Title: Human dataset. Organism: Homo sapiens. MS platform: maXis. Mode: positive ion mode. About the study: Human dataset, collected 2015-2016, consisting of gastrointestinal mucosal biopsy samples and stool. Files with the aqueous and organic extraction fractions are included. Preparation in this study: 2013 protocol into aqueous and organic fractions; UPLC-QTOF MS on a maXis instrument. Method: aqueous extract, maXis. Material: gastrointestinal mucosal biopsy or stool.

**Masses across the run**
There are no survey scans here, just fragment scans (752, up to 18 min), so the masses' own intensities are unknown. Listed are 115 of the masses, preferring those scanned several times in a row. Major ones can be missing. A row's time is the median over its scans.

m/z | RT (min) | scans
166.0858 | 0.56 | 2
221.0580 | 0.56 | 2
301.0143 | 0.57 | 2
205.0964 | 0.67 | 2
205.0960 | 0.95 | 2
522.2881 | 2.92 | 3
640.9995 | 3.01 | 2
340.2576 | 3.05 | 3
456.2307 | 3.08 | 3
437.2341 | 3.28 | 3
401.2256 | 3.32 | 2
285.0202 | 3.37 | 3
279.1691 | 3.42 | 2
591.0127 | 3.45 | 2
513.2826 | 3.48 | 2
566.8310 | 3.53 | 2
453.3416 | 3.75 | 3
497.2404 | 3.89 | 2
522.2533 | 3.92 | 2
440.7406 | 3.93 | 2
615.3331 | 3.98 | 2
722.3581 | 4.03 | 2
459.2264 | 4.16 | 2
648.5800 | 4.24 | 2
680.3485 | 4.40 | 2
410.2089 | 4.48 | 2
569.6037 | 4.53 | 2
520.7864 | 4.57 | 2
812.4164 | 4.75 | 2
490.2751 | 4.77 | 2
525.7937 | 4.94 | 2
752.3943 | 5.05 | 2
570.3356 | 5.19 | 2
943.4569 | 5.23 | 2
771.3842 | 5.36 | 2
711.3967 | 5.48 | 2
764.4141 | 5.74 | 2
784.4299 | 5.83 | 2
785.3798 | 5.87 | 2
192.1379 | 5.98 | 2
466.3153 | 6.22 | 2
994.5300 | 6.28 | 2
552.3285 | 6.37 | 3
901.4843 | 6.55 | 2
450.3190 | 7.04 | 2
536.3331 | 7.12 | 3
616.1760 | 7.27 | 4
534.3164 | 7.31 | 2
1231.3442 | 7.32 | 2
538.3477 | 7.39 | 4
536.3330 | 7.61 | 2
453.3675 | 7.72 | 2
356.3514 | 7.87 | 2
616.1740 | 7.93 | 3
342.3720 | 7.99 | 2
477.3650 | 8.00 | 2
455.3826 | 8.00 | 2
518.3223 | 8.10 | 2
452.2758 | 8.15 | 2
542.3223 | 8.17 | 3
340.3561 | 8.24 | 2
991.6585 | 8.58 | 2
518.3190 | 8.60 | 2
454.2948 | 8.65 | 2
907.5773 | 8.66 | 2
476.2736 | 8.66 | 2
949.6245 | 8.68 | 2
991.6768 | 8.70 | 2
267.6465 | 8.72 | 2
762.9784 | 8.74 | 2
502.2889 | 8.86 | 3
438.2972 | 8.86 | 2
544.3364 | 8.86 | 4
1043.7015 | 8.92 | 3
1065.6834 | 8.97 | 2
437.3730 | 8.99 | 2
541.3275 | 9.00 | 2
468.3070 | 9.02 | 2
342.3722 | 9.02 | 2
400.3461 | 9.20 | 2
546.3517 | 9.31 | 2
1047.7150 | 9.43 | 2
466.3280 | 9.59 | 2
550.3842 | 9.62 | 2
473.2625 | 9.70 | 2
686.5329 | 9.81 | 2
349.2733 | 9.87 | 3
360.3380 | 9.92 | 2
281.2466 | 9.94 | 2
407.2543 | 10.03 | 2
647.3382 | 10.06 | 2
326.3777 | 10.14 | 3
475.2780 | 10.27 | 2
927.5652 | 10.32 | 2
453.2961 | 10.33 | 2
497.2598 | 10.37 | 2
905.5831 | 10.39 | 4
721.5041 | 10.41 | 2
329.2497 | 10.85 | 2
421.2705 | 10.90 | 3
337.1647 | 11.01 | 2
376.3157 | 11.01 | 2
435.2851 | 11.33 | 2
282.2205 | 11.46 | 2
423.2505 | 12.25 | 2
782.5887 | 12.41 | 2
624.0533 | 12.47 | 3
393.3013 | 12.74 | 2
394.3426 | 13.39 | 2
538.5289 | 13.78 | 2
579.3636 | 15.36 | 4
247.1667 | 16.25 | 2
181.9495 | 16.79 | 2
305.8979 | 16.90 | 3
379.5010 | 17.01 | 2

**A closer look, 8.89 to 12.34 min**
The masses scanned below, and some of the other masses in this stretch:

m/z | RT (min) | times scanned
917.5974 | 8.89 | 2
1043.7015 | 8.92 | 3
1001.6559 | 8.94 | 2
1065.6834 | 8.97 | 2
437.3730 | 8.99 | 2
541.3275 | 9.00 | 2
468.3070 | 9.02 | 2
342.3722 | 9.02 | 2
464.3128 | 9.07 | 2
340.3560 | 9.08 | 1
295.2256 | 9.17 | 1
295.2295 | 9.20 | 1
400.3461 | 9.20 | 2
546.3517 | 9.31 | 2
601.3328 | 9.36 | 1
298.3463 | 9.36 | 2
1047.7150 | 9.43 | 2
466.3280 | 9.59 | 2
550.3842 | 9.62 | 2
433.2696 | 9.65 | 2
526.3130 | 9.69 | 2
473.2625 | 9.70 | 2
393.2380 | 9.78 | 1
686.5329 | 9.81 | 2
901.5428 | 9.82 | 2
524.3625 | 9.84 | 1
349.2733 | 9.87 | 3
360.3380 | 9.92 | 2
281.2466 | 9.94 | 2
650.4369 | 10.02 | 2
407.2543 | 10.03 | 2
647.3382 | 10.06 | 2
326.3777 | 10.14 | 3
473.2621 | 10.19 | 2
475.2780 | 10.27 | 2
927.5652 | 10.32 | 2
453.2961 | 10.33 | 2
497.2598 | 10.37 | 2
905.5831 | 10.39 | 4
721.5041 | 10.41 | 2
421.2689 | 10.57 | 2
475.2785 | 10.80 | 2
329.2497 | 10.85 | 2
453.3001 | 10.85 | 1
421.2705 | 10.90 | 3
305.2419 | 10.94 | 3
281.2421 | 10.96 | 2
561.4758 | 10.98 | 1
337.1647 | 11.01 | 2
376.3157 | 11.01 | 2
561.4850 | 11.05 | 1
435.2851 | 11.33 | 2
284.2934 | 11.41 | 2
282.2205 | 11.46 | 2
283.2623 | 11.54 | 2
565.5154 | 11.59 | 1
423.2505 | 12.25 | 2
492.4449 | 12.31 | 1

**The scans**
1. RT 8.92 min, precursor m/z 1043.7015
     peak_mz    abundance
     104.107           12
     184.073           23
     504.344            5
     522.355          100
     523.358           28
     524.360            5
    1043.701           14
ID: The ion is C52H105N2O14P2+. Some main peaks are unassigned, so the spectrum may be mixed.

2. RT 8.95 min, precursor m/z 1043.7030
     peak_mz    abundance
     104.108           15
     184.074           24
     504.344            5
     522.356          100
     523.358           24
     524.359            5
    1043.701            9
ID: The ion is C52H105N2O14P2+. Some main peaks are unassigned, so the spectrum may be mixed.

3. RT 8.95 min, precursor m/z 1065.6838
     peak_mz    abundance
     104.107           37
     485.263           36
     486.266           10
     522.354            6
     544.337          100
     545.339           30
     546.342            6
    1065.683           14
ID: The ion is C52H104N2NaO14P2+. Some main peaks are unassigned, so the spectrum may be mixed.

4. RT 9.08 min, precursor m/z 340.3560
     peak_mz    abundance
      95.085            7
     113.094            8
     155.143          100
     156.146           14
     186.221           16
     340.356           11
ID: Tentative formulas, best first: C22H46NO+ 0.61. The first would be C22H45NO as [M+H]+. Under C22H46NO+: fragment formulas: 186.221 C12H28N+, 155.143 C10H19O+, 95.085 C7H11+.

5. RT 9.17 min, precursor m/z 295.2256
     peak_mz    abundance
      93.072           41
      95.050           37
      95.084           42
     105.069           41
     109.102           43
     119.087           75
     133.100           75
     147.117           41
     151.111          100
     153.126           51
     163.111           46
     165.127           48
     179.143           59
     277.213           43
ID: The ion is C18H31O3+.
Peaks:
  95.050: C6H7O+
  105.069: C8H9+ loss of C10H22O3
  109.102: C8H13+ loss of C10H18O3
  119.087: C9H11+ loss of C9H20O3
  133.100: C10H13+ loss of C8H18O3
  147.117: C11H15+ loss of C7H16O3
  151.111: C10H15O+ loss of C8H16O2
  153.126: C10H17O+ loss of C8H14O2
  163.111: C11H15O+ loss of C7H16O2
  165.127: C11H17O+ loss of C7H14O2
  179.143: C12H19O+ loss of C6H12O2

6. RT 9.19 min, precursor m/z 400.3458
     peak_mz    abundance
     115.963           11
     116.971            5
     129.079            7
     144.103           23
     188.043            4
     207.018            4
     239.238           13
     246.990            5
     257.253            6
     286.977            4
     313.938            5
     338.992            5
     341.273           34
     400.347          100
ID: Mass differences fit C3H9N to 341.273. Small ions: 144.103 C7H14NO2+.

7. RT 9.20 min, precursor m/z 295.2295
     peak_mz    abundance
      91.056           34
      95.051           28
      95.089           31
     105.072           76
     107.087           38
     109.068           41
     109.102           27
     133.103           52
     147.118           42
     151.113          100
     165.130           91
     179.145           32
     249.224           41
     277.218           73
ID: Mass differences fit H2O to 277.218, CH2O2 to 249.224. Small ions: 109.102 C8H13+.

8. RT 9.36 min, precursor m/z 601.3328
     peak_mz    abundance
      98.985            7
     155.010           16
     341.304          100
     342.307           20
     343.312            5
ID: [M+H]+ of LPI 18:0, C27H53O12P.
Peaks:
  98.985: H4O4P+
  155.010: C3H8O5P+
  341.304: C21H41O3+

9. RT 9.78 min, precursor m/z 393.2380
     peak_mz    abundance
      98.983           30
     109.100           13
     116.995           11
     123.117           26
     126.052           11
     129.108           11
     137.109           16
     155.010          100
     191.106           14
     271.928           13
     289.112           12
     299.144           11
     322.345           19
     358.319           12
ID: Ion formula probably C19H38O6P+.
Peaks:
  98.983: H4O4P+
  109.100: C8H13+
  123.117: C9H15+
  155.010: C3H8O5P+
  191.106: C12H15O2+

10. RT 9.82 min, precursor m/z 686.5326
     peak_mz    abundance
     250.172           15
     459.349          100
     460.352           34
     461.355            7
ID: [M+NH4]+ of TG 39:6, C42H68O6 (rule-based lipid annotation).
Peaks:
  459.349: C29H47O4+

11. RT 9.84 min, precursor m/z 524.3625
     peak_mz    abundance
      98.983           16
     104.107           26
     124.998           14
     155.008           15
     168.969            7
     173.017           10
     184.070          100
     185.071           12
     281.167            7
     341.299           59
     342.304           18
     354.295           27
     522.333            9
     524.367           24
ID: Small ions: 104.107 C5H14NO+. Possible markers: 104.107 (choline).

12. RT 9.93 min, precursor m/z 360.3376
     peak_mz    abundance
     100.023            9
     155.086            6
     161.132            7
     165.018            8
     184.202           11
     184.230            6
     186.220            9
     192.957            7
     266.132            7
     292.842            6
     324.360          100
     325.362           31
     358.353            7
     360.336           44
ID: Mass differences fit HCl to 324.360. Small ions: 155.086 C12H11+.

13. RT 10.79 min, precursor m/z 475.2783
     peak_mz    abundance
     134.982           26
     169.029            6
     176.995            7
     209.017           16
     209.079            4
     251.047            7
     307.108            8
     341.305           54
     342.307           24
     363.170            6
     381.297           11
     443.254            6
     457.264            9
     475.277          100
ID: [M+Na]+ of C22H45O7P; a weak lead is CCCCCCCCCCCCCCCCCC(=O)OCC(O)COP(=O)(O)OC or something close to it. Class: Glycerophospholipids.
Peaks:
  134.982: CH5NaO4P+
  209.017: C4H11NaO6P+
  341.305: C21H41O3+ loss of CH4NaO4P
  381.297: C21H42NaO4+ loss of CH3O3P
  443.254: C21H41NaO6P+ loss of CH4O
  457.264: C22H43NaO6P+ loss of H2O
  475.277: C22H45NaO7P+ precursor

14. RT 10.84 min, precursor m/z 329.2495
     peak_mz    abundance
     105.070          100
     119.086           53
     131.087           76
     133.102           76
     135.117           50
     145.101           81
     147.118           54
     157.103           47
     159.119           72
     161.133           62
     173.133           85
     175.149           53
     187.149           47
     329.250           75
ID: Small ions: 161.133 C12H17+, 145.101 C11H13+, 135.117 C10H15+, 133.102 C10H13+, 119.086 C9H11+, 105.070 C8H9+. Tentative formulas, best first: C22H33O2+ 0.13.

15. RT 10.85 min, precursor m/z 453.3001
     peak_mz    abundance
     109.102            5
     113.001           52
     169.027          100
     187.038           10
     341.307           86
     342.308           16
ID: Comes out with scan 13, and together they fit one molecule, C22H45O7P, as [M+Na]+ there and [M+H]+ here. That would make the ion C22H46O7P+.
Chance of each structure for C22H45O7P [M+H]+:
  CCCCCCCCCCCCCCCCCC(=O)OCC(O)COP(=O)(O)OC: 0.53
  CCCCCCCCCCCCCCCCCC(=O)OC(CO)COP(=O)(O)OC (in silico): 0.03
  none of these: 0.44
Peaks:
  109.102: C8H13+
  113.001: CH6O4P+
  341.307: C21H41O3+ loss of CH5O4P

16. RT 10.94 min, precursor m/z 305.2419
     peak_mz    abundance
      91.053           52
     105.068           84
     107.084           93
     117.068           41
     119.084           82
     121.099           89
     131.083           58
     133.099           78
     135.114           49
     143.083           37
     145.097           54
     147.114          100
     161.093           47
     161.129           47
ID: Unknown.

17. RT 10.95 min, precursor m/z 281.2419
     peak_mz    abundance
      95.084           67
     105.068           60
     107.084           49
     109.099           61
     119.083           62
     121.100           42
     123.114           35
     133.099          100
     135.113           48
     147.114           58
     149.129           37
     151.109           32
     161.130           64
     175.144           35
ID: Unassigned.

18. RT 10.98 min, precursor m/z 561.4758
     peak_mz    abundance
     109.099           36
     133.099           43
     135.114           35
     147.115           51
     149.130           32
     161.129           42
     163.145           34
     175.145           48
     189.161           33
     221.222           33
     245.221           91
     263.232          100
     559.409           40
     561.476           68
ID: No confident match or formula.

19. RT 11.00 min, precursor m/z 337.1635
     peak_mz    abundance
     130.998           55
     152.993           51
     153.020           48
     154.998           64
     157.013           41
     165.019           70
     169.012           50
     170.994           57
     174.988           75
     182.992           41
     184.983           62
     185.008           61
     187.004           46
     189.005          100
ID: Likely metal adduct ion. This scan alone may not settle the call.

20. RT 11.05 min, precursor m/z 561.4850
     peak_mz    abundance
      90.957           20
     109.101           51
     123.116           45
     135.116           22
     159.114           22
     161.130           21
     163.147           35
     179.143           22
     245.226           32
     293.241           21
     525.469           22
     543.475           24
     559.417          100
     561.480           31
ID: Ion formula probably C36H65O4+.
Chance of each structure for C36H64O4 [M+H]+:
  2-[(9Z,12Z)-octadeca-9,12-dienoyl]oxyoctadec-9-enoic acid, CCCCCC=CCC=CCCCCCCCC(=O)OC(CCCCCCC=CCCCCCCCC)C(=O)O: 0.10
  CCC=CCC=CCC=CCCCCCCCCCC(=O)OC(CCCCCCCCCCCCCC)C(=O)O: 0.05
  CCCCCCC1C=CC(CCCCCCCC(=O)O)C(C=CCCCCCCCC(=O)O)C1CCCCCC: 0.05
  none of these: 0.80
Peaks:
  109.101: C8H13+
  123.116: C9H15+
  135.116: C10H15+
  163.147: C12H19+
  179.143: C12H19O+
  245.226: C18H29+
  525.469: C36H61O2+ loss of 2 H2O
  543.475: C36H63O3+ loss of H2O
  561.480: C36H65O4+ precursor

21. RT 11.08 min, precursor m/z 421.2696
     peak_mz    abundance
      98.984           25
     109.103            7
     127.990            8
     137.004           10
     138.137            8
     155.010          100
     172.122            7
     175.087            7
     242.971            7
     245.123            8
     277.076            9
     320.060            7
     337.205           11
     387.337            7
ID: Ion formula probably C21H42O6P+.
Chance of each structure for C21H41O6P [M+H]+:
  CPA(18:0/0:0), CCCCCCCCCCCCCCCCCC(=O)OCC1COP(=O)(O)O1: 0.34
  CCCCCCCC=CCCCCCCCCC1OCC(COP(=O)(O)O)O1: 0.05
  none of these: 0.61
Peaks:
  98.984: H4O4P+
  155.010: C3H8O5P+

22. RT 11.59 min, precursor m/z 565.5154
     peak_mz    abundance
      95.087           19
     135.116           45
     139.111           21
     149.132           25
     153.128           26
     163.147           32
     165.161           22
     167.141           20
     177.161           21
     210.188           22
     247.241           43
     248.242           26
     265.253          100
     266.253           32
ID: The ion is C36H69O4+. Class: Fatty Acyls.
Peaks:
  95.087: C7H11+
  135.116: C10H15+
  139.111: C9H15O+
  149.132: C11H17+
  153.128: C10H17O+
  163.147: C12H19+
  247.241: C18H31+
  265.253: C18H33O+

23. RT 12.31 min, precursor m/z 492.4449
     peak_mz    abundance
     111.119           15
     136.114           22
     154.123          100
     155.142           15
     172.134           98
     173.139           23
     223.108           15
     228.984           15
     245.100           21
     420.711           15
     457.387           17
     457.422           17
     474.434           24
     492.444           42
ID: Mass differences fit H2O to 474.434. Small ions: 172.134 C9H18NO2+, 154.123 C9H16NO+.

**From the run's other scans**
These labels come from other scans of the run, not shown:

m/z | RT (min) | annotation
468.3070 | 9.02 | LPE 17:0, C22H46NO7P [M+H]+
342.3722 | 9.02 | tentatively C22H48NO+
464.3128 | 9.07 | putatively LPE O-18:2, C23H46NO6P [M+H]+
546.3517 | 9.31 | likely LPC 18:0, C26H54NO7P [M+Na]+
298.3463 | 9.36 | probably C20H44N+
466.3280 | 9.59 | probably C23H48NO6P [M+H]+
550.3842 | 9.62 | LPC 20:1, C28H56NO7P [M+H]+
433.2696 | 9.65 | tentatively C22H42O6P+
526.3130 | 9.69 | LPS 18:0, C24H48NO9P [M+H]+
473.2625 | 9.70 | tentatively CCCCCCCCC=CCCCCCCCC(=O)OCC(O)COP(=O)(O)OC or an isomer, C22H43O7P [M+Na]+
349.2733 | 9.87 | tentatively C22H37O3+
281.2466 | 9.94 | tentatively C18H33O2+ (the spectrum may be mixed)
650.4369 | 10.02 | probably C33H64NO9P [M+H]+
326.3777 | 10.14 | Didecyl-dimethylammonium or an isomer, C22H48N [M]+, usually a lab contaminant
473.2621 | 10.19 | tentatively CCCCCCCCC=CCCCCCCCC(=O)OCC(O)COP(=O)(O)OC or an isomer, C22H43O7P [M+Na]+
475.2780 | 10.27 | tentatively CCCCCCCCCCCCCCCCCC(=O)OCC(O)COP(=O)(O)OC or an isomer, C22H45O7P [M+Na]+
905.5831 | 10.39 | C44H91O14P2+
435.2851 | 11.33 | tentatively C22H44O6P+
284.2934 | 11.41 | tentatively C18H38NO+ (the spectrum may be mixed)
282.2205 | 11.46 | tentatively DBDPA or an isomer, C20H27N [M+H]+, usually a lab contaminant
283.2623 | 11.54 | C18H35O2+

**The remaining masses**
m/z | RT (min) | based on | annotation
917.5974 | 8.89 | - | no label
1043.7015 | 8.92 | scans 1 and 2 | probably C52H105N2O14P2+ (the spectrum may be mixed)
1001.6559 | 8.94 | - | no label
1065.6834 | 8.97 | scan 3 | probably C52H104N2NaO14P2+ (the spectrum may be mixed)
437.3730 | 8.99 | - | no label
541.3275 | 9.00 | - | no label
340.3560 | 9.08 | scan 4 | no label
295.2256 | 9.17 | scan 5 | C18H31O3+
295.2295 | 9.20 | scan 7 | no label
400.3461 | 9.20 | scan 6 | no label
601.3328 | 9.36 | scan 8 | LPI 18:0, C27H53O12P [M+H]+
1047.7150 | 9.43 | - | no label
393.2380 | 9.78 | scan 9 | tentatively C19H38O6P+
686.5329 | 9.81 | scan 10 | TG 39:6, C42H68O6 [M+NH4]+
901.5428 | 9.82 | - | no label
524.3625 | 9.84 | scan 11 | no label
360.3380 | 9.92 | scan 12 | no label
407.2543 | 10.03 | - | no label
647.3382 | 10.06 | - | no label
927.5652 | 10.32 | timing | probably [2M+Na]+ of the molecule that gives 475.2780 (tentatively CCCCCCCCCCCCCCCCCC(=O)OCC(O)COP(=O)(O)OC or an isomer)
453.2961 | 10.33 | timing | probably [M+H]+ of the molecule that gives 475.2780 (tentatively CCCCCCCCCCCCCCCCCC(=O)OCC(O)COP(=O)(O)OC or an isomer)
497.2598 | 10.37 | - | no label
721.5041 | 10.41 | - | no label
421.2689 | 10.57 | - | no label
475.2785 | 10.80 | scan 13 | tentatively CCCCCCCCCCCCCCCCCC(=O)OCC(O)COP(=O)(O)OC or an isomer, C22H45O7P [M+Na]+
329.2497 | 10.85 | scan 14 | no label
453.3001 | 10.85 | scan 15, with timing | probably [M+H]+ of the molecule that gives 475.2785 (tentatively CCCCCCCCCCCCCCCCCC(=O)OCC(O)COP(=O)(O)OC or an isomer)
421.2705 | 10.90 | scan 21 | tentatively C21H42O6P+
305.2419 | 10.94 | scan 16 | no label
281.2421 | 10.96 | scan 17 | no label
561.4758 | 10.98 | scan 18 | no label
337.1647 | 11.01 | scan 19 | probably a metal adduct ion
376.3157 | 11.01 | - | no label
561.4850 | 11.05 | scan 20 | tentatively C36H65O4+
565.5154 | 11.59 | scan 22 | C36H69O4+
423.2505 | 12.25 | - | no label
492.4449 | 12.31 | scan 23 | no label

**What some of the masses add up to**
- At 10.27 min, 3 masses probably come from one molecule, tentatively CCCCCCCCCCCCCCCCCC(=O)OCC(O)COP(=O)(O)OC or an isomer (C22H45O7P): 475.2780 [M+Na]+, 453.2961 [M+H]+ and 927.5652 [2M+Na]+.
- At 10.80 min, 2 masses probably come from one molecule, tentatively CCCCCCCCCCCCCCCCCC(=O)OCC(O)COP(=O)(O)OC or an isomer (C22H45O7P): 475.2785 [M+Na]+ and 453.3001 [M+H]+.